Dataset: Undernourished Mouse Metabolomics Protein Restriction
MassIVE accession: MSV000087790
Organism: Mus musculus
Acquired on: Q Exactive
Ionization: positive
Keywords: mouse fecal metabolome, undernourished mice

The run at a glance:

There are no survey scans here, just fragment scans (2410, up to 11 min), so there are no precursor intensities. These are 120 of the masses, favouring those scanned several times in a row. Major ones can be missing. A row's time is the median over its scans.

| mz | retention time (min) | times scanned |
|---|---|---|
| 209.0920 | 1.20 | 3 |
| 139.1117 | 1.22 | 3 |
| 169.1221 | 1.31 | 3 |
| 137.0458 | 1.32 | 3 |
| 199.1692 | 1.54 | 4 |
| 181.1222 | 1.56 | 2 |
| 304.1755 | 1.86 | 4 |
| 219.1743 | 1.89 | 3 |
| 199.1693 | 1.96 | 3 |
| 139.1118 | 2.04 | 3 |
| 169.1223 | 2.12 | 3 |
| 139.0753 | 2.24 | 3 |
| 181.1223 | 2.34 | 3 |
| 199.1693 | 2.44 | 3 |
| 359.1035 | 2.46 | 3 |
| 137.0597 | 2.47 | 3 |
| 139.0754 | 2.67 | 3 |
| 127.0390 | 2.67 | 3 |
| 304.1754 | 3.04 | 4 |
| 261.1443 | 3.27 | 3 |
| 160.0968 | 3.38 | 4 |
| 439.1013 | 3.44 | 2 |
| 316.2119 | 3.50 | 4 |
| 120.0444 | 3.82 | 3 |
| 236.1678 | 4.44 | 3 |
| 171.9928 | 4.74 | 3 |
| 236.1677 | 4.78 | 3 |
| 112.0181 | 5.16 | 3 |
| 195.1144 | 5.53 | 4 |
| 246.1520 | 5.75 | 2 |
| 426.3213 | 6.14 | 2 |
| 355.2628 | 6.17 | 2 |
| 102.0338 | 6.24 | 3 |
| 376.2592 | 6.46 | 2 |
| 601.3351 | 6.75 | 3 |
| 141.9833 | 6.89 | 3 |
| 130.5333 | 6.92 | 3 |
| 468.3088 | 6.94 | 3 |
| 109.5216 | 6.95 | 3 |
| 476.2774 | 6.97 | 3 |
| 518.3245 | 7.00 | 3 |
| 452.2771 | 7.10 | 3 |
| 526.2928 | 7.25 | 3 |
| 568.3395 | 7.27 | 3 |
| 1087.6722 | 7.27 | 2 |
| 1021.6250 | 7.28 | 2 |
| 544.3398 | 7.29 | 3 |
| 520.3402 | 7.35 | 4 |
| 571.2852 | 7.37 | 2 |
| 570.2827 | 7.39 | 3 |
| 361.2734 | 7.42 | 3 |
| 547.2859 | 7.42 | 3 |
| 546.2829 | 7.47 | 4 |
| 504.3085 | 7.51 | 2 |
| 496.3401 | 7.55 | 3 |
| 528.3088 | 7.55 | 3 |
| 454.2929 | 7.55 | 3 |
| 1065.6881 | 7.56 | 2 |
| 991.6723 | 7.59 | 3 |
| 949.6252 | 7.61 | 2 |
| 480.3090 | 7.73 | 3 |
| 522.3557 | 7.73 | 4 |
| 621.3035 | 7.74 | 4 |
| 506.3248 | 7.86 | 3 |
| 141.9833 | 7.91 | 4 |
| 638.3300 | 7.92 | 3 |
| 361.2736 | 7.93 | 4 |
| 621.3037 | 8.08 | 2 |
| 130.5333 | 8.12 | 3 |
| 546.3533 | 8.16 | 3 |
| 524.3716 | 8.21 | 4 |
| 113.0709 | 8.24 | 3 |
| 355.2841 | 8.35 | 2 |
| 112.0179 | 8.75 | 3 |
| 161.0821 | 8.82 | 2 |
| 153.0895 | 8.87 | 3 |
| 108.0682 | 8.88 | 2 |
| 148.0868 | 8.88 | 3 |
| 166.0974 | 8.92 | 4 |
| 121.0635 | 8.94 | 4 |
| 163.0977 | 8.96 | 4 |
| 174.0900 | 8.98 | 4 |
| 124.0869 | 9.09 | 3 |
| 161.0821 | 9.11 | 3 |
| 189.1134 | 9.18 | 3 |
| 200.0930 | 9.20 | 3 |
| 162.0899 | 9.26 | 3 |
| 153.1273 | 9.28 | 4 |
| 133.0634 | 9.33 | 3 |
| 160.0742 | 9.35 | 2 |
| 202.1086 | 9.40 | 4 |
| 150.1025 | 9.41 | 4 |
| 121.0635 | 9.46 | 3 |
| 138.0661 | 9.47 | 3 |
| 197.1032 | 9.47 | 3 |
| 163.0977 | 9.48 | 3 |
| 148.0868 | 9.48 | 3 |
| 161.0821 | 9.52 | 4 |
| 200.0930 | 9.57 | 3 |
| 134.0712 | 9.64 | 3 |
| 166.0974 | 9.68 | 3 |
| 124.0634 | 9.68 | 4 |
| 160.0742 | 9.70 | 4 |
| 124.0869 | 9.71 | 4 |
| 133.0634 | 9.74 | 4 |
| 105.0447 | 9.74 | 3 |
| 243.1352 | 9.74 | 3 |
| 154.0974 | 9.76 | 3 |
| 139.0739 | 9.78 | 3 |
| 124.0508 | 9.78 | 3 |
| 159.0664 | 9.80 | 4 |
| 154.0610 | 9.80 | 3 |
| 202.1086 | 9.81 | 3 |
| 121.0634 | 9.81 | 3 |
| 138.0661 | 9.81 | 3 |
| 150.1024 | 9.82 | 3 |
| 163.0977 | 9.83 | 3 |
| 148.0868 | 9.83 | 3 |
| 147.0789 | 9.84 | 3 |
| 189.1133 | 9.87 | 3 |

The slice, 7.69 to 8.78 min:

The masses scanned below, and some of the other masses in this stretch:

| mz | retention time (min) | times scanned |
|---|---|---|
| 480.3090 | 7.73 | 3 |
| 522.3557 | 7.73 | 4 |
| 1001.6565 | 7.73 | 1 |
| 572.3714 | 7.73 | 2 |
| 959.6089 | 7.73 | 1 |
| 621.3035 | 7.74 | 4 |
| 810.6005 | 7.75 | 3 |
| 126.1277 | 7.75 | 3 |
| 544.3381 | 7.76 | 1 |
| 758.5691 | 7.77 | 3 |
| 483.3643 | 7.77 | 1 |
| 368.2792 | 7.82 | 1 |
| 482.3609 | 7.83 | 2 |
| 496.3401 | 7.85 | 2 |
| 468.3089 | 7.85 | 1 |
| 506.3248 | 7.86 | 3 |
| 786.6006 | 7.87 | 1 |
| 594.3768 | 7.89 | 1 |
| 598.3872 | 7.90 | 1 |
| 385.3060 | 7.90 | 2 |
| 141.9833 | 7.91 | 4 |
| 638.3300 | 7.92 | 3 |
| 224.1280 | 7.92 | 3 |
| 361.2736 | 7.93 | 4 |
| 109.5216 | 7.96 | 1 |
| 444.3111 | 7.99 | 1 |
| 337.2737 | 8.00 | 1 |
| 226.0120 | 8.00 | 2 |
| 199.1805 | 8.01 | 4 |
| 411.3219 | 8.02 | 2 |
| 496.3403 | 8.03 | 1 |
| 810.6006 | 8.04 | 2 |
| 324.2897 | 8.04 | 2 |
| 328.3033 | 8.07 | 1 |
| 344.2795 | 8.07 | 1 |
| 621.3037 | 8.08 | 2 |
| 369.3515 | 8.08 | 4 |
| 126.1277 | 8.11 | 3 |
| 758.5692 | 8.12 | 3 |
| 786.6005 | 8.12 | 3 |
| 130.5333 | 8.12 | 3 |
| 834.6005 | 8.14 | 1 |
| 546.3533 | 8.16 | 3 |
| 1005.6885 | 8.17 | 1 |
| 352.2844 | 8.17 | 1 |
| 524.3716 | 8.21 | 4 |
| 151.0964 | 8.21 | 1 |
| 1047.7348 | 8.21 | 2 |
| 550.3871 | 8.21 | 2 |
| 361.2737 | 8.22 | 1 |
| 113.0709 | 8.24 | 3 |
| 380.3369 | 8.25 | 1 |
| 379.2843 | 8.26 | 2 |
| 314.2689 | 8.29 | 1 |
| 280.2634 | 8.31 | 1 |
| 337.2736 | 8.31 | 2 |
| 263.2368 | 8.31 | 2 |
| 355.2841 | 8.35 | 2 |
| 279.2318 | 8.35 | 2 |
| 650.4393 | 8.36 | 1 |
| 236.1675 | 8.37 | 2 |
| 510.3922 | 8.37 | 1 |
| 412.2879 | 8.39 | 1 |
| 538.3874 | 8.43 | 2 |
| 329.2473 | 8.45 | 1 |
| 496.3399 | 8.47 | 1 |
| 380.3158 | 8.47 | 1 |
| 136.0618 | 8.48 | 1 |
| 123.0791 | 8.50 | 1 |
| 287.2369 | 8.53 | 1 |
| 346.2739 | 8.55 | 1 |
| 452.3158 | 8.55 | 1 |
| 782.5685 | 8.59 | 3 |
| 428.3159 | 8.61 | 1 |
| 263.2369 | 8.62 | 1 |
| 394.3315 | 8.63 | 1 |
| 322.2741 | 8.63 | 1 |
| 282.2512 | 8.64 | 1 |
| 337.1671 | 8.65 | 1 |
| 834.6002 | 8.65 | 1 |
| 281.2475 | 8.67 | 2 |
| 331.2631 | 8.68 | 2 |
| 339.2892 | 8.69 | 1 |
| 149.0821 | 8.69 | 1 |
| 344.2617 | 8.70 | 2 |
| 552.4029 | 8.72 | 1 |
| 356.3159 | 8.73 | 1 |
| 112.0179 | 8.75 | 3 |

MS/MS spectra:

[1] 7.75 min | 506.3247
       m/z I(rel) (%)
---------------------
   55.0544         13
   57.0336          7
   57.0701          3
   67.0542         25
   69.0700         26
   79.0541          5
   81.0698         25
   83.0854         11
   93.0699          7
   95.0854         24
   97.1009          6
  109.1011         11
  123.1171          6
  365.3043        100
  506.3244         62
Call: Level 3: LPE 20:2 | C25H48NO7P | [M+H]+.
Fragment ions: 55.0544: C4H7+; 57.0336: C3H5O+; 67.0542: C5H7+; 69.0700: C5H9+; 79.0541: C6H7+; 81.0698: C6H9+; 83.0854: C6H11+; 93.0699: C7H9+; 95.0854: C7H11+; 97.1009: C7H13+; 109.1011: C8H13+; 123.1171: C9H15+; 365.3043: C23H41O3+; 506.3244: C25H49NO7P+ (precursor)

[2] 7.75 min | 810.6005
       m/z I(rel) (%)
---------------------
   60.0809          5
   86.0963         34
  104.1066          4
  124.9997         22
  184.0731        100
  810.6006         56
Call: PC 38:4, C46H84NO8P, [M+H]+; phosphatidylcholine by its class-specific fragments.
Fragment ions: 60.0809: C3H10N+; 86.0963: C5H12N+; 104.1066: C5H14NO+; 124.9997: C2H6O4P+; 184.0731: C5H15NO4P+; 810.6006: C46H85NO8P+ (precursor)

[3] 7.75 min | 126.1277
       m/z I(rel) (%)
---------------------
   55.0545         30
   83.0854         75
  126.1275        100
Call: Composition C8H16N+; not identified further. (p = 1.00).
Fragment ions: 55.0545: C4H7+; 83.0854: C6H11+; 126.1275: C8H16N+ (precursor)

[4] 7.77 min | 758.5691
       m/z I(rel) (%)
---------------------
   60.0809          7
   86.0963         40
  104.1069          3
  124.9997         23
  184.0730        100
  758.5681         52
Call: PC 34:2, C42H80NO8P, [M+H]+; phosphatidylcholine by its class-specific fragments. Sum composition; the individual chains are not resolved.
Fragment ions: 60.0809: C3H10N+; 86.0963: C5H12N+; 124.9997: C2H6O4P+; 184.0730: C5H15NO4P+; 758.5681: C42H81NO8P+ (precursor)

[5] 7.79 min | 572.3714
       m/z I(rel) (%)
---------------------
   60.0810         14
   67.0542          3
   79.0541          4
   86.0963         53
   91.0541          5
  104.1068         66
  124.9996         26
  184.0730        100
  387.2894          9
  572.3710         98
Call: LPC 22:4, C30H54NO7P, [M+H]+; lysophosphatidylcholine by its class-specific fragments. The chain is known only by its carbons and double bonds.
Fragment ions: 60.0810: C3H10N+; 86.0963: C5H12N+; 91.0541: C7H7+; 104.1068: C5H14NO+; 124.9996: C2H6O4P+; 184.0730: C5H15NO4P+; 387.2894: C25H39O3+; 572.3710: C30H55NO7P+ (precursor)

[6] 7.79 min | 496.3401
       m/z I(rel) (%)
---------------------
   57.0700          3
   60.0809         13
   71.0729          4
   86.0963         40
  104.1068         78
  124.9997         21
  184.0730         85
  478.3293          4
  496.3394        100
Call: Lipid: LPC 16:0 (C24H50NO7P, [M+H]+).
Fragment ions: 60.0809: C3H10N+; 86.0963: C5H12N+; 104.1068: C5H14NO+; 124.9997: C2H6O4P+; 184.0730: C5H15NO4P+; 478.3293: C24H49NO6P+; 496.3394: C24H51NO7P+ (precursor)

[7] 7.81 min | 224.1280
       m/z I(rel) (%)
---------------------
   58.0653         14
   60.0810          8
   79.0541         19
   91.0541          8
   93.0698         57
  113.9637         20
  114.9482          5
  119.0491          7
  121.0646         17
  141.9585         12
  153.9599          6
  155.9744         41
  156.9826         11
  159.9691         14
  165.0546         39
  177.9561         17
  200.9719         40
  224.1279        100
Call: Composition C12H18NO3+; not identified further. (p = 1.00).
Fragment ions: 58.0653: C3H8N+; 60.0810: C3H10N+; 79.0541: C6H7+; 91.0541: C7H7+; 93.0698: C7H9+; 119.0491: C8H7O+; 121.0646: C8H9O+; 165.0546: C9H9O3+; 224.1279: C12H18NO3+ (precursor)

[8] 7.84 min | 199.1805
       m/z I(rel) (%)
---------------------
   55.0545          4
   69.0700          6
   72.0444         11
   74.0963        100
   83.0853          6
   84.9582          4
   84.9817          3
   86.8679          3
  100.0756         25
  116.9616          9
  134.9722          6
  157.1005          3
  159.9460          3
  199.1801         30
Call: Ion C11H23N2O+, likely [M+H]+ of C11H22N2O; structure open. (p = 0.95). Class: Organic carbonic acids and derivatives.
Fragment ions: 69.0700: C5H9+; 72.0444: C3H6NO+; 74.0963: C4H12N+; 83.0853: C6H11+; 100.0756: C5H10NO+; 199.1801: C11H23N2O+ (precursor)
Candidates for C11H22N2O [M+H]+, with the chance of each: 3-cyclohexyl-1,1-diethylurea, CCN(CC)C(=O)NC1CCCCC1: 0.20; other: 0.80

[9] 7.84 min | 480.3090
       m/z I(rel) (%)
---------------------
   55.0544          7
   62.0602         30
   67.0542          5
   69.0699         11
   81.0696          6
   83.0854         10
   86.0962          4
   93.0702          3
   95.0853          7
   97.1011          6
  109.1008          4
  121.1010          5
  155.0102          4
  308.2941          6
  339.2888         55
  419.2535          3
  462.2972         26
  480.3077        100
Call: Fragments are those of a lysophosphatidylethanolamine. Mass fits LPE 18:1, C23H46NO7P, as [M+H]+.
Fragment ions: 55.0544: C4H7+; 62.0602: C2H8NO+; 67.0542: C5H7+; 69.0699: C5H9+; 81.0696: C6H9+; 83.0854: C6H11+; 93.0702: C7H9+; 95.0853: C7H11+; 97.1011: C7H13+; 109.1008: C8H13+; 121.1010: C9H13+; 155.0102: C3H8O5P+; 308.2941: C20H38NO+; 339.2888: C21H39O3+; 462.2972: C23H45NO6P+; 480.3077: C23H47NO7P+ (precursor)

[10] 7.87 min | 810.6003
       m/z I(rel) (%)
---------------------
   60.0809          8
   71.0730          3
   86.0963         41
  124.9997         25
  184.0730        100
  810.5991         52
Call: Lipid: PC 38:4 (C46H84NO8P, [M+H]+).
Fragment ions: 60.0809: C3H10N+; 86.0963: C5H12N+; 124.9997: C2H6O4P+; 184.0730: C5H15NO4P+; 810.5991: C46H85NO8P+ (precursor)

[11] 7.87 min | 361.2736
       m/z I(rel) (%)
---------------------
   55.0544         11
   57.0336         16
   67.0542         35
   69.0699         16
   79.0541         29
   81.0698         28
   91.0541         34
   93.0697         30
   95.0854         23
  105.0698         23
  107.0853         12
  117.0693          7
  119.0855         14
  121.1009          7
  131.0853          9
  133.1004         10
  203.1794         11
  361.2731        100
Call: Composition C23H37O3+; not identified further. (p = 1.00).
Fragment ions: 55.0544: C4H7+; 57.0336: C3H5O+; 67.0542: C5H7+; 69.0699: C5H9+; 79.0541: C6H7+; 81.0698: C6H9+; 91.0541: C7H7+; 93.0697: C7H9+; 95.0854: C7H11+; 105.0698: C8H9+; 107.0853: C8H11+; 117.0693: C9H9+; 119.0855: C9H11+; 121.1009: C9H13+; 131.0853: C10H11+; 133.1004: C10H13+; 203.1794: C15H23+; 361.2731: C23H37O3+ (precursor)

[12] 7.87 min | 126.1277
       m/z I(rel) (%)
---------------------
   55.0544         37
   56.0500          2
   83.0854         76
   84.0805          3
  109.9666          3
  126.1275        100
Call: Composition C8H16N+; not identified further. (p = 1.00).
Fragment ions: 55.0544: C4H7+; 83.0854: C6H11+; 126.1275: C8H16N+ (precursor)

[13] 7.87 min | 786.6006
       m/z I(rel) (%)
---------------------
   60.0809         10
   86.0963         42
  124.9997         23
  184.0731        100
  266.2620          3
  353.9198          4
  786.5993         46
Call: PC 36:2, C44H84NO8P, [M+H]+; phosphatidylcholine by its class-specific fragments.
Fragment ions: 60.0809: C3H10N+; 86.0963: C5H12N+; 124.9997: C2H6O4P+; 184.0731: C5H15NO4P+; 786.5993: C44H85NO8P+ (precursor)

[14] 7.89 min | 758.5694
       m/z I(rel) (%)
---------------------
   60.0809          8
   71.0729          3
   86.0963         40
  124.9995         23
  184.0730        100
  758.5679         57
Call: Fragments are those of a phosphatidylcholine. Mass fits PC 34:2, C42H80NO8P, as [M+H]+.
Fragment ions: 60.0809: C3H10N+; 86.0963: C5H12N+; 124.9995: C2H6O4P+; 184.0730: C5H15NO4P+; 758.5679: C42H81NO8P+ (precursor)

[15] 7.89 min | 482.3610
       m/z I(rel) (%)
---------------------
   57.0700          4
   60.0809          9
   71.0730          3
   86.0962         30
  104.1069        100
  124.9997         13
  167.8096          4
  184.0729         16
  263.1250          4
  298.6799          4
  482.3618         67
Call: LPC O-16:0, C24H52NO6P, [M+H]+ (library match). Compound class: ether lysophosphatidylcholine.
Fragment ions: 57.0700: C4H9+; 60.0809: C3H10N+; 86.0962: C5H12N+; 104.1069: C5H14NO+; 124.9997: C2H6O4P+; 184.0729: C5H15NO4P+; 482.3618: C24H53NO6P+ (precursor)

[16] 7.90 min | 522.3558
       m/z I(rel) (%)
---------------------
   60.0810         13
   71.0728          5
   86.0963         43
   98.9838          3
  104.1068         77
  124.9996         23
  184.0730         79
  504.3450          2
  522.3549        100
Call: Level 3: LPC 18:1 | C26H52NO7P | [M+H]+. Double-bond position and branching are not determined.
Fragment ions: 60.0810: C3H10N+; 86.0963: C5H12N+; 104.1068: C5H14NO+; 124.9996: C2H6O4P+; 184.0730: C5H15NO4P+; 522.3549: C26H53NO7P+ (precursor)

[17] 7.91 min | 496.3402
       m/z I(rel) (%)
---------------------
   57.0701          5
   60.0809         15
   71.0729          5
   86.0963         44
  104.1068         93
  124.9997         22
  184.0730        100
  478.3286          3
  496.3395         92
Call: [M+H]+ of LPC 16:0, C24H50NO7P (rule-based lipid annotation). The spectrum gives chain length, not branching or attachment site.
Fragment ions: 57.0701: C4H9+; 60.0809: C3H10N+; 86.0963: C5H12N+; 104.1068: C5H14NO+; 124.9997: C2H6O4P+; 184.0730: C5H15NO4P+; 496.3395: C24H51NO7P+ (precursor)

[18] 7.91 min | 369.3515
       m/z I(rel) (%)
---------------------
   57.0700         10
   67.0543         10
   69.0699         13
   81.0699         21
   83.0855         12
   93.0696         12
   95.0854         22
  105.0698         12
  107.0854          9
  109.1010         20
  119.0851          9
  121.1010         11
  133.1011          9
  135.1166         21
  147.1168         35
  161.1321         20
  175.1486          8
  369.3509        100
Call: Composition C27H45+; not identified further. (p = 1.00). Class: Steroids and steroid derivatives.
Fragment ions: 57.0700: C4H9+; 67.0543: C5H7+; 69.0699: C5H9+; 81.0699: C6H9+; 83.0855: C6H11+; 93.0696: C7H9+; 95.0854: C7H11+; 105.0698: C8H9+; 107.0854: C8H11+; 109.1010: C8H13+; 119.0851: C9H11+; 121.1010: C9H13+; 133.1011: C10H13+; 135.1166: C10H15+; 147.1168: C11H15+; 161.1321: C12H17+; 175.1486: C13H19+; 369.3509: C27H45+ (precursor)

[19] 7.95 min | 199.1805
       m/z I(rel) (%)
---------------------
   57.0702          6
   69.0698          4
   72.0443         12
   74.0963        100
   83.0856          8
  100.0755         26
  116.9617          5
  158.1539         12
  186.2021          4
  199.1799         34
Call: Ion C11H23N2O+, likely [M+H]+ of C11H22N2O; structure open. (p = 0.94). Class: Organic carbonic acids and derivatives.
Fragment ions: 57.0702: C4H9+; 72.0443: C3H6NO+; 74.0963: C4H12N+; 83.0856: C6H11+; 100.0755: C5H10NO+; 158.1539: C9H20NO+; 199.1799: C11H23N2O+ (precursor)
Candidates for C11H22N2O [M+H]+, with the chance of each: 3-cyclohexyl-1,1-diethylurea, CCN(CC)C(=O)NC1CCCCC1: 0.20; other: 0.80

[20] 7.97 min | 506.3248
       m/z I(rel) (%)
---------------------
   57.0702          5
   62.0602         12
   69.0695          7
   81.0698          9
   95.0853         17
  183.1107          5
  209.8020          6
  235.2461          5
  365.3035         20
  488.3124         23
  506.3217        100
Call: Fragments are those of a lysophosphatidylethanolamine. Mass fits LPE 20:2, C25H48NO7P, as [M+H]+.
Fragment ions: 57.0702: C4H9+; 62.0602: C2H8NO+; 69.0695: C5H9+; 81.0698: C6H9+; 95.0853: C7H11+; 365.3035: C23H41O3+; 488.3124: C25H47NO6P+; 506.3217: C25H49NO7P+ (precursor)

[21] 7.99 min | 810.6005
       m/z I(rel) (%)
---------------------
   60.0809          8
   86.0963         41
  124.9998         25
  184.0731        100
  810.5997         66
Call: Fragments are those of a phosphatidylcholine. Mass fits PC 38:4, C46H84NO8P, as [M+H]+.
Fragment ions: 60.0809: C3H10N+; 86.0963: C5H12N+; 124.9998: C2H6O4P+; 184.0731: C5H15NO4P+; 810.5997: C46H85NO8P+ (precursor)

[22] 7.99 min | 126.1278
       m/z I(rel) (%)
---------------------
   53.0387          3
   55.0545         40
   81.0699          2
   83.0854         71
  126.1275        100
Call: Composition C8H16N+; not identified further. (p = 1.00). Class: Organonitrogen compounds.
Fragment ions: 55.0545: C4H7+; 83.0854: C6H11+; 126.1275: C8H16N+ (precursor)

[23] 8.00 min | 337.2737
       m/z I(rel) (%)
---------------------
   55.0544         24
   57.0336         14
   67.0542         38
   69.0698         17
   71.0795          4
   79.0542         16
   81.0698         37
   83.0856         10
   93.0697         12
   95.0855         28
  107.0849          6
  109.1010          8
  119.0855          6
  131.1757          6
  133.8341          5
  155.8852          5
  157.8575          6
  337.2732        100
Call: Composition C21H37O3+; not identified further. (p = 1.00).
Fragment ions: 55.0544: C4H7+; 57.0336: C3H5O+; 67.0542: C5H7+; 69.0698: C5H9+; 79.0542: C6H7+; 81.0698: C6H9+; 83.0856: C6H11+; 93.0697: C7H9+; 95.0855: C7H11+; 107.0849: C8H11+; 109.1010: C8H13+; 119.0855: C9H11+; 337.2732: C21H37O3+ (precursor)

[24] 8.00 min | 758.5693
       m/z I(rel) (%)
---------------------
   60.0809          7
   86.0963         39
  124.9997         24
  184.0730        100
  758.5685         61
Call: Level 3: PC 34:2 | C42H80NO8P | [M+H]+.
Fragment ions: 60.0809: C3H10N+; 86.0963: C5H12N+; 124.9997: C2H6O4P+; 184.0730: C5H15NO4P+; 758.5685: C42H81NO8P+ (precursor)

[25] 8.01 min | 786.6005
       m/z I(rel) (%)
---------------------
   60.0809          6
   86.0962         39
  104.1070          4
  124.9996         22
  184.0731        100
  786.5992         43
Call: PC 36:2, C44H84NO8P, [M+H]+; phosphatidylcholine by its class-specific fragments.
Fragment ions: 60.0809: C3H10N+; 86.0962: C5H12N+; 124.9996: C2H6O4P+; 184.0731: C5H15NO4P+; 786.5992: C44H85NO8P+ (precursor)

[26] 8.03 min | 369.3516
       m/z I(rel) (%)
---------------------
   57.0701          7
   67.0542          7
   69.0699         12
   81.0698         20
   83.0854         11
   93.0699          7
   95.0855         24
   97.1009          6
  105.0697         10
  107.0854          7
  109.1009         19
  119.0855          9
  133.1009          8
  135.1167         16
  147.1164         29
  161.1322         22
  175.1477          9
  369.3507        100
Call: Composition C27H45+; not identified further. (p = 1.00). Class: Steroids and steroid derivatives.
Fragment ions: 57.0701: C4H9+; 67.0542: C5H7+; 69.0699: C5H9+; 81.0698: C6H9+; 83.0854: C6H11+; 93.0699: C7H9+; 95.0855: C7H11+; 97.1009: C7H13+; 105.0697: C8H9+; 107.0854: C8H11+; 109.1009: C8H13+; 119.0855: C9H11+; 133.1009: C10H13+; 135.1167: C10H15+; 147.1164: C11H15+; 161.1322: C12H17+; 175.1477: C13H19+; 369.3507: C27H45+ (precursor)

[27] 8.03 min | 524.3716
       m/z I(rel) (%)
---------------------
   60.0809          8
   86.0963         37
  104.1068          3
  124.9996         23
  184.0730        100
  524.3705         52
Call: Fragments are those of a lysophosphatidylcholine. Mass fits LPC 18:0, C26H54NO7P, as [M+H]+.
Fragment ions: 60.0809: C3H10N+; 86.0963: C5H12N+; 124.9996: C2H6O4P+; 184.0730: C5H15NO4P+; 524.3705: C26H55NO7P+ (precursor)

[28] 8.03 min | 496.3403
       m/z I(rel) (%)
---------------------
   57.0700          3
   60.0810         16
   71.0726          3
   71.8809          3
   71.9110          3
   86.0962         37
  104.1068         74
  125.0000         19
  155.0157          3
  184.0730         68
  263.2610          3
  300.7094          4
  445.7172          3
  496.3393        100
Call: [M+H]+ of LPC 16:0, C24H50NO7P (rule-based lipid annotation).
Fragment ions: 57.0700: C4H9+; 60.0810: C3H10N+; 86.0962: C5H12N+; 104.1068: C5H14NO+; 125.0000: C2H6O4P+; 184.0730: C5H15NO4P+; 496.3393: C24H51NO7P+ (precursor)

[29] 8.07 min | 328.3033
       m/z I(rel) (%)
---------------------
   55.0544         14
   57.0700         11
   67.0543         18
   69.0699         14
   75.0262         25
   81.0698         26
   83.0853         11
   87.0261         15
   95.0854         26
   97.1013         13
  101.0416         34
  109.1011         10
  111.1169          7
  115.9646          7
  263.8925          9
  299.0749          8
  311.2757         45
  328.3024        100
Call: Composition C20H42NS+; not identified further. (p = 0.96).
Fragment ions: 55.0544: C4H7+; 57.0700: C4H9+; 67.0543: C5H7+; 69.0699: C5H9+; 75.0262: C3H7S+; 81.0698: C6H9+; 83.0853: C6H11+; 87.0261: C4H7S+; 95.0854: C7H11+; 97.1013: C7H13+; 101.0416: C5H9S+; 109.1011: C8H13+; 111.1169: C8H15+; 311.2757: C20H39S+; 328.3024: C20H42NS+ (precursor)

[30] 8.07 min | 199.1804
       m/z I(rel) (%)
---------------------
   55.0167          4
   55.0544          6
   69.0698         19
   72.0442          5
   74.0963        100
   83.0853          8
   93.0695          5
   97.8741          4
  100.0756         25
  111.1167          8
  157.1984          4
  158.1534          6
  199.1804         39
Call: Ion C11H23N2O+, likely [M+H]+ of C11H22N2O; structure open. (p = 0.94). Class: Organic carbonic acids and derivatives.
Fragment ions: 55.0544: C4H7+; 69.0698: C5H9+; 72.0442: C3H6NO+; 74.0963: C4H12N+; 83.0853: C6H11+; 93.0695: C7H9+; 100.0756: C5H10NO+; 111.1167: C8H15+; 158.1534: C9H20NO+; 199.1804: C11H23N2O+ (precursor)
Candidates for C11H22N2O [M+H]+, with the chance of each: 3-cyclohexyl-1,1-diethylurea, CCN(CC)C(=O)NC1CCCCC1: 0.20; other: 0.80

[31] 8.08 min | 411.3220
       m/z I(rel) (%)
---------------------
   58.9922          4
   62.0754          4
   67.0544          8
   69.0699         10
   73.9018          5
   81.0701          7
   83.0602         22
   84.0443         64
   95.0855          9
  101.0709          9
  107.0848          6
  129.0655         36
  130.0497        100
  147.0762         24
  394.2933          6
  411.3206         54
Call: Ion C23H43N2O4+, likely [M+H]+ of C23H42N2O4; structure open. (p = 0.98). Class: Carboxylic acids and derivatives.
Fragment ions: 67.0544: C5H7+; 69.0699: C5H9+; 81.0701: C6H9+; 83.0602: C4H7N2+; 84.0443: C4H6NO+; 95.0855: C7H11+; 101.0709: C4H9N2O+; 107.0848: C8H11+; 129.0655: C5H9N2O2+; 130.0497: C5H8NO3+; 147.0762: C5H11N2O3+; 394.2933: C23H40NO4+; 411.3206: C23H43N2O4+ (precursor)

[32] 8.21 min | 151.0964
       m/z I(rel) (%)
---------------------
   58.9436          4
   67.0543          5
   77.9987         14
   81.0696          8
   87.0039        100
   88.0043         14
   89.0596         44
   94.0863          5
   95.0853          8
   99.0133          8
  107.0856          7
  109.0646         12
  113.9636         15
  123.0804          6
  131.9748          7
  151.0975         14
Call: Composition C6H15O4+; not identified further. Some main peaks are unassigned, so the spectrum may be mixed.

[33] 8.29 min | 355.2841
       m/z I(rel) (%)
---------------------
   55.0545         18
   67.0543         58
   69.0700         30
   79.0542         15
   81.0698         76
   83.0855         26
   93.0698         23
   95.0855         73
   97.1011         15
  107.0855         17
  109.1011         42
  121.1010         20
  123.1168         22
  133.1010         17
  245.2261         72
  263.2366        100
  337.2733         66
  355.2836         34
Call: [M+H]+ of MG 18:2, C21H38O4; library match, given at the level the spectrum supports. The chain is known only by its carbons and double bonds. Belongs to monoacylglycerol.
Fragment ions: 79.0542: C6H7+; 81.0698: C6H9+; 83.0855: C6H11+; 93.0698: C7H9+; 95.0855: C7H11+; 97.1011: C7H13+; 107.0855: C8H11+; 109.1011: C8H13+; 121.1010: C9H13+; 123.1168: C9H15+; 133.1010: C10H13+; 245.2261: C18H29+; 263.2366: C18H31O+; 337.2733: C21H37O3+; 355.2836: C21H39O4+ (precursor)

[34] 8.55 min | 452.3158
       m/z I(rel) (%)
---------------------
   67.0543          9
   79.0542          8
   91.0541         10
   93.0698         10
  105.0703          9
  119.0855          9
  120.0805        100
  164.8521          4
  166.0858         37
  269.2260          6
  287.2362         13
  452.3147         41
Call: Level 3: C29H41NO3 | [M+H]+ | FA 20:4 amide of phenylalanine or isomer. Double-bond position and branching are not determined. Compound class: N-acyl amide.
Fragment ions: 67.0543: C5H7+; 79.0542: C6H7+; 91.0541: C7H7+; 93.0698: C7H9+; 105.0703: C8H9+; 119.0855: C9H11+; 120.0805: C8H10N+; 166.0858: C9H12NO2+; 269.2260: C20H29+; 287.2362: C20H31O+; 452.3147: C29H42NO3+ (precursor)

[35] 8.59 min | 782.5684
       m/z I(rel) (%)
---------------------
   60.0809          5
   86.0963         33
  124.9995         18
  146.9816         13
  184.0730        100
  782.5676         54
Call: Composition C42H82NNaO8P+; not identified further. (p = 0.95). Class: Glycerophospholipids.
Fragment ions: 60.0809: C3H10N+; 86.0963: C5H12N+; 146.9816: C2H5NaO4P+; 782.5676: C42H82NNaO8P+ (precursor)

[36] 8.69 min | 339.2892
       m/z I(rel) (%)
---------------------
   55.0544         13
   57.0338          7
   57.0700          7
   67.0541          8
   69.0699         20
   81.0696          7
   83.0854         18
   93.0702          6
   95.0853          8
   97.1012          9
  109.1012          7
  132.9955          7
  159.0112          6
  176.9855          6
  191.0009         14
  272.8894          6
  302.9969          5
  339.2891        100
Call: Ion C21H39O3+, likely [M+H-H2O]+ of C21H40O4; structure open. (p = 0.92). Class: Glycerolipids.
Fragment ions: 55.0544: C4H7+; 57.0338: C3H5O+; 57.0700: C4H9+; 67.0541: C5H7+; 69.0699: C5H9+; 81.0696: C6H9+; 83.0854: C6H11+; 93.0702: C7H9+; 95.0853: C7H11+; 97.1012: C7H13+; 109.1012: C8H13+; 339.2891: C21H39O3+ (precursor)

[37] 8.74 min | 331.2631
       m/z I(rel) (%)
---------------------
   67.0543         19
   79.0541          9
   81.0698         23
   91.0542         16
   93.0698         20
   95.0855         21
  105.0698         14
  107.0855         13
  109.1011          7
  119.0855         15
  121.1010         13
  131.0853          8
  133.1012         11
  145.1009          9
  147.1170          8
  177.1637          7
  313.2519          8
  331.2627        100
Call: Composition C22H35O2+; not identified further. (p = 1.00). Class: Fatty Acyls.
Fragment ions: 67.0543: C5H7+; 79.0541: C6H7+; 81.0698: C6H9+; 91.0542: C7H7+; 93.0698: C7H9+; 95.0855: C7H11+; 105.0698: C8H9+; 107.0855: C8H11+; 109.1011: C8H13+; 119.0855: C9H11+; 121.1010: C9H13+; 131.0853: C10H11+; 133.1012: C10H13+; 145.1009: C11H13+; 147.1170: C11H15+; 177.1637: C13H21+; 313.2519: C22H33O+; 331.2627: C22H35O2+ (precursor)

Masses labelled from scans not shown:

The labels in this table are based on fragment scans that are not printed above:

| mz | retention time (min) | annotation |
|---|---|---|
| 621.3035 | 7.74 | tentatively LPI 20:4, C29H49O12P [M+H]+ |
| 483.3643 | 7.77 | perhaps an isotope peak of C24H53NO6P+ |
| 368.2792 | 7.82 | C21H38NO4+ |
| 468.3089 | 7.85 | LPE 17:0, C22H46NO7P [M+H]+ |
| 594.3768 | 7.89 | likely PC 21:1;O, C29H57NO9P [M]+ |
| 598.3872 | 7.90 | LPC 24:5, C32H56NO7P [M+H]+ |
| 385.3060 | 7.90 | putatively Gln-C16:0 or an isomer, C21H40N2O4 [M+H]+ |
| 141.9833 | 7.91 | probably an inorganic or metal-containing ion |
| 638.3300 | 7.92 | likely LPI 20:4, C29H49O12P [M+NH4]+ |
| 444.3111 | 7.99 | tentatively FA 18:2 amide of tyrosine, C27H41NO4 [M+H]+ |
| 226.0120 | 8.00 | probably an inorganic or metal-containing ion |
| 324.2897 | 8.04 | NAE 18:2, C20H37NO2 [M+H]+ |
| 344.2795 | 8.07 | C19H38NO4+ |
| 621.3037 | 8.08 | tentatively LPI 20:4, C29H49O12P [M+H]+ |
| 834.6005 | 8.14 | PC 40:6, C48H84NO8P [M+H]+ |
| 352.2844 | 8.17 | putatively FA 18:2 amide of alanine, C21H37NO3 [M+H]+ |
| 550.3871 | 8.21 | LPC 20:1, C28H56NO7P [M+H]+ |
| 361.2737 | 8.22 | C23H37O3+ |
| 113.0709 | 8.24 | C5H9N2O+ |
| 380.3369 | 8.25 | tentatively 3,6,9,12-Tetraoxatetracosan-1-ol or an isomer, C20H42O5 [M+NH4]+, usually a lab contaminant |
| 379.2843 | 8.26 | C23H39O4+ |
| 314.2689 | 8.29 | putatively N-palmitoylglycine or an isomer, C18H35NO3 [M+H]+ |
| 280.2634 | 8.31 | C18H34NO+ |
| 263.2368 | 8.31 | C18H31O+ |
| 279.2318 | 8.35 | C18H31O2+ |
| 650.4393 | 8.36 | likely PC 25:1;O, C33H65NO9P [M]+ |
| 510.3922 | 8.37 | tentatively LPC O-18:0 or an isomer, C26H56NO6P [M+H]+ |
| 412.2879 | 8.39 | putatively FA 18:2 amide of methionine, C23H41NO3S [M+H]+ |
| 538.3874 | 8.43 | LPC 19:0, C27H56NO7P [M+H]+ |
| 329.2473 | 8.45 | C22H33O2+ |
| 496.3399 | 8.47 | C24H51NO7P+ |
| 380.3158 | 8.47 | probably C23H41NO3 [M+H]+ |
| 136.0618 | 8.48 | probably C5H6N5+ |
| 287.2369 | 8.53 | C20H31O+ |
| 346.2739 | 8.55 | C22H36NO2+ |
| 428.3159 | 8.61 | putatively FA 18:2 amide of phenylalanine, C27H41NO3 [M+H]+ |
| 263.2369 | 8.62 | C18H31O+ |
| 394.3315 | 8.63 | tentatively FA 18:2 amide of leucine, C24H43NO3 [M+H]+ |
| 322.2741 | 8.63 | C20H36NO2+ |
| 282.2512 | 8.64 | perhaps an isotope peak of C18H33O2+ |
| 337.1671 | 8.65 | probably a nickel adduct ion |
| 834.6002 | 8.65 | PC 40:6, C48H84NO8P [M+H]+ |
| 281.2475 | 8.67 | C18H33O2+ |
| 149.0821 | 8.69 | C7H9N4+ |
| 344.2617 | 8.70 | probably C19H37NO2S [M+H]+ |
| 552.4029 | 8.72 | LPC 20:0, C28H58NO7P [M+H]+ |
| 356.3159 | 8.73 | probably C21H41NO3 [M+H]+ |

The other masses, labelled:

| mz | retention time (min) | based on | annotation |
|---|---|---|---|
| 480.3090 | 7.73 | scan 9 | LPE 18:1, C23H46NO7P [M+H]+ |
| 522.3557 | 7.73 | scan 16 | LPC 18:1, C26H52NO7P [M+H]+ |
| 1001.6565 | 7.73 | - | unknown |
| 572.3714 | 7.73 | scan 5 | LPC 22:4, C30H54NO7P [M+H]+ |
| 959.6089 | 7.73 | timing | probably [2M+H]+ of the molecule that gives 480.3090 (LPE 18:1) |
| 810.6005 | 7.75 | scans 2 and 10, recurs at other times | PC 38:4, C46H84NO8P [M+H]+ (perhaps background, or a peak's tail) |
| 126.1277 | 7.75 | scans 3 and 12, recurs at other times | C8H16N+ (perhaps background, or a peak's tail) |
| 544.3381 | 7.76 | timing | probably [M+Na]+ of the molecule that gives 522.3557 (LPC 18:1) |
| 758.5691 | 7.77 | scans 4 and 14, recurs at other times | PC 34:2, C42H80NO8P [M+H]+ (perhaps background, or a peak's tail) |
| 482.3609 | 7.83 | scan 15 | putatively LPC O-16:0, C24H52NO6P [M+H]+ |
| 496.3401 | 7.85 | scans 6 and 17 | LPC 16:0, C24H50NO7P [M+H]+ |
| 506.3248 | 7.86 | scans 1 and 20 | LPE 20:2, C25H48NO7P [M+H]+ |
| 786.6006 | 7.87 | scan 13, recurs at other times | PC 36:2, C44H84NO8P [M+H]+ (perhaps background, or a peak's tail) |
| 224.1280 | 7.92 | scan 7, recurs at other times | C12H18NO3+ (perhaps background, or a peak's tail) |
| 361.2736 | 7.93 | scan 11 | C23H37O3+ |
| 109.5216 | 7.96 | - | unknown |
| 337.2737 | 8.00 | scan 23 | C21H37O3+ |
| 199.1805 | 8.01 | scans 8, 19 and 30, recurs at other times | probably C11H22N2O [M+H]+ (perhaps background, or a peak's tail) |
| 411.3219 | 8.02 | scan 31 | probably C23H42N2O4 [M+H]+ |
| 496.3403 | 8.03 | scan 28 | LPC 16:0, C24H50NO7P [M+H]+ |
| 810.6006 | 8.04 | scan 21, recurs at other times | PC 38:4, C46H84NO8P [M+H]+ (perhaps background, or a peak's tail) |
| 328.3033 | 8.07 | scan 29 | C20H42NS+ |
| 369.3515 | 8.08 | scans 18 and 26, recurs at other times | C27H45+ (perhaps background, or a peak's tail) |
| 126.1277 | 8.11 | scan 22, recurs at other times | C8H16N+ (perhaps background, or a peak's tail) |
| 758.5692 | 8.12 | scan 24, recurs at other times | PC 34:2, C42H80NO8P [M+H]+ (perhaps background, or a peak's tail) |
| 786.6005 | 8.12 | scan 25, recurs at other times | PC 36:2, C44H84NO8P [M+H]+ (perhaps background, or a peak's tail) |
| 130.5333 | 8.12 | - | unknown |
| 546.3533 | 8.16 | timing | probably [M+Na]+ of the molecule that gives 524.3716 (LPC 18:0) |
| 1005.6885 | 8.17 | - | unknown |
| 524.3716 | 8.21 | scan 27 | LPC 18:0, C26H54NO7P [M+H]+ |
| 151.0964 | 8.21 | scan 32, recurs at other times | probably C6H15O4+ (the spectrum may be mixed) (perhaps background, or a peak's tail) |
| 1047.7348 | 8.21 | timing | probably [2M+H]+ of the molecule that gives 524.3716 (LPC 18:0) |
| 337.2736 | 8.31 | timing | probably [M+H-H2O]+ of the molecule that gives 355.2841 (putatively MG 18:2) |
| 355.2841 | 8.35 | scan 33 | putatively MG 18:2, C21H38O4 [M+H]+ |
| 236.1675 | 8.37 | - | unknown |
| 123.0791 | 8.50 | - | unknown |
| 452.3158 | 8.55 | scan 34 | tentatively FA 20:4 amide of phenylalanine or an isomer, C29H41NO3 [M+H]+ |
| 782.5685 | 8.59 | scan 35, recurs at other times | C42H82NNaO8P+ (perhaps background, or a peak's tail) |
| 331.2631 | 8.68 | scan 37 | C22H35O2+ |
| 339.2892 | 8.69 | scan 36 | probably C21H40O4 [M+H-H2O]+ |
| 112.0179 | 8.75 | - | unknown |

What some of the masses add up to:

- At 7.73 min, 2 masses probably come from one molecule, LPE 18:1 (C23H46NO7P): 480.3090 [M+H]+ and 959.6089 [2M+H]+.
- At 7.73 min, 2 masses probably come from one molecule, LPC 18:1 (C26H52NO7P): 522.3557 [M+H]+ and 544.3381 [M+Na]+.
- At 8.21 min, 3 masses probably come from one molecule, LPC 18:0 (C26H54NO7P): 524.3716 [M+H]+, 546.3533 [M+Na]+ and 1047.7348 [2M+H]+.
- At 8.35 min, 2 masses probably come from one molecule, putatively MG 18:2 (C21H38O4): 355.2841 [M+H]+ and 337.2736 [M+H-H2O]+.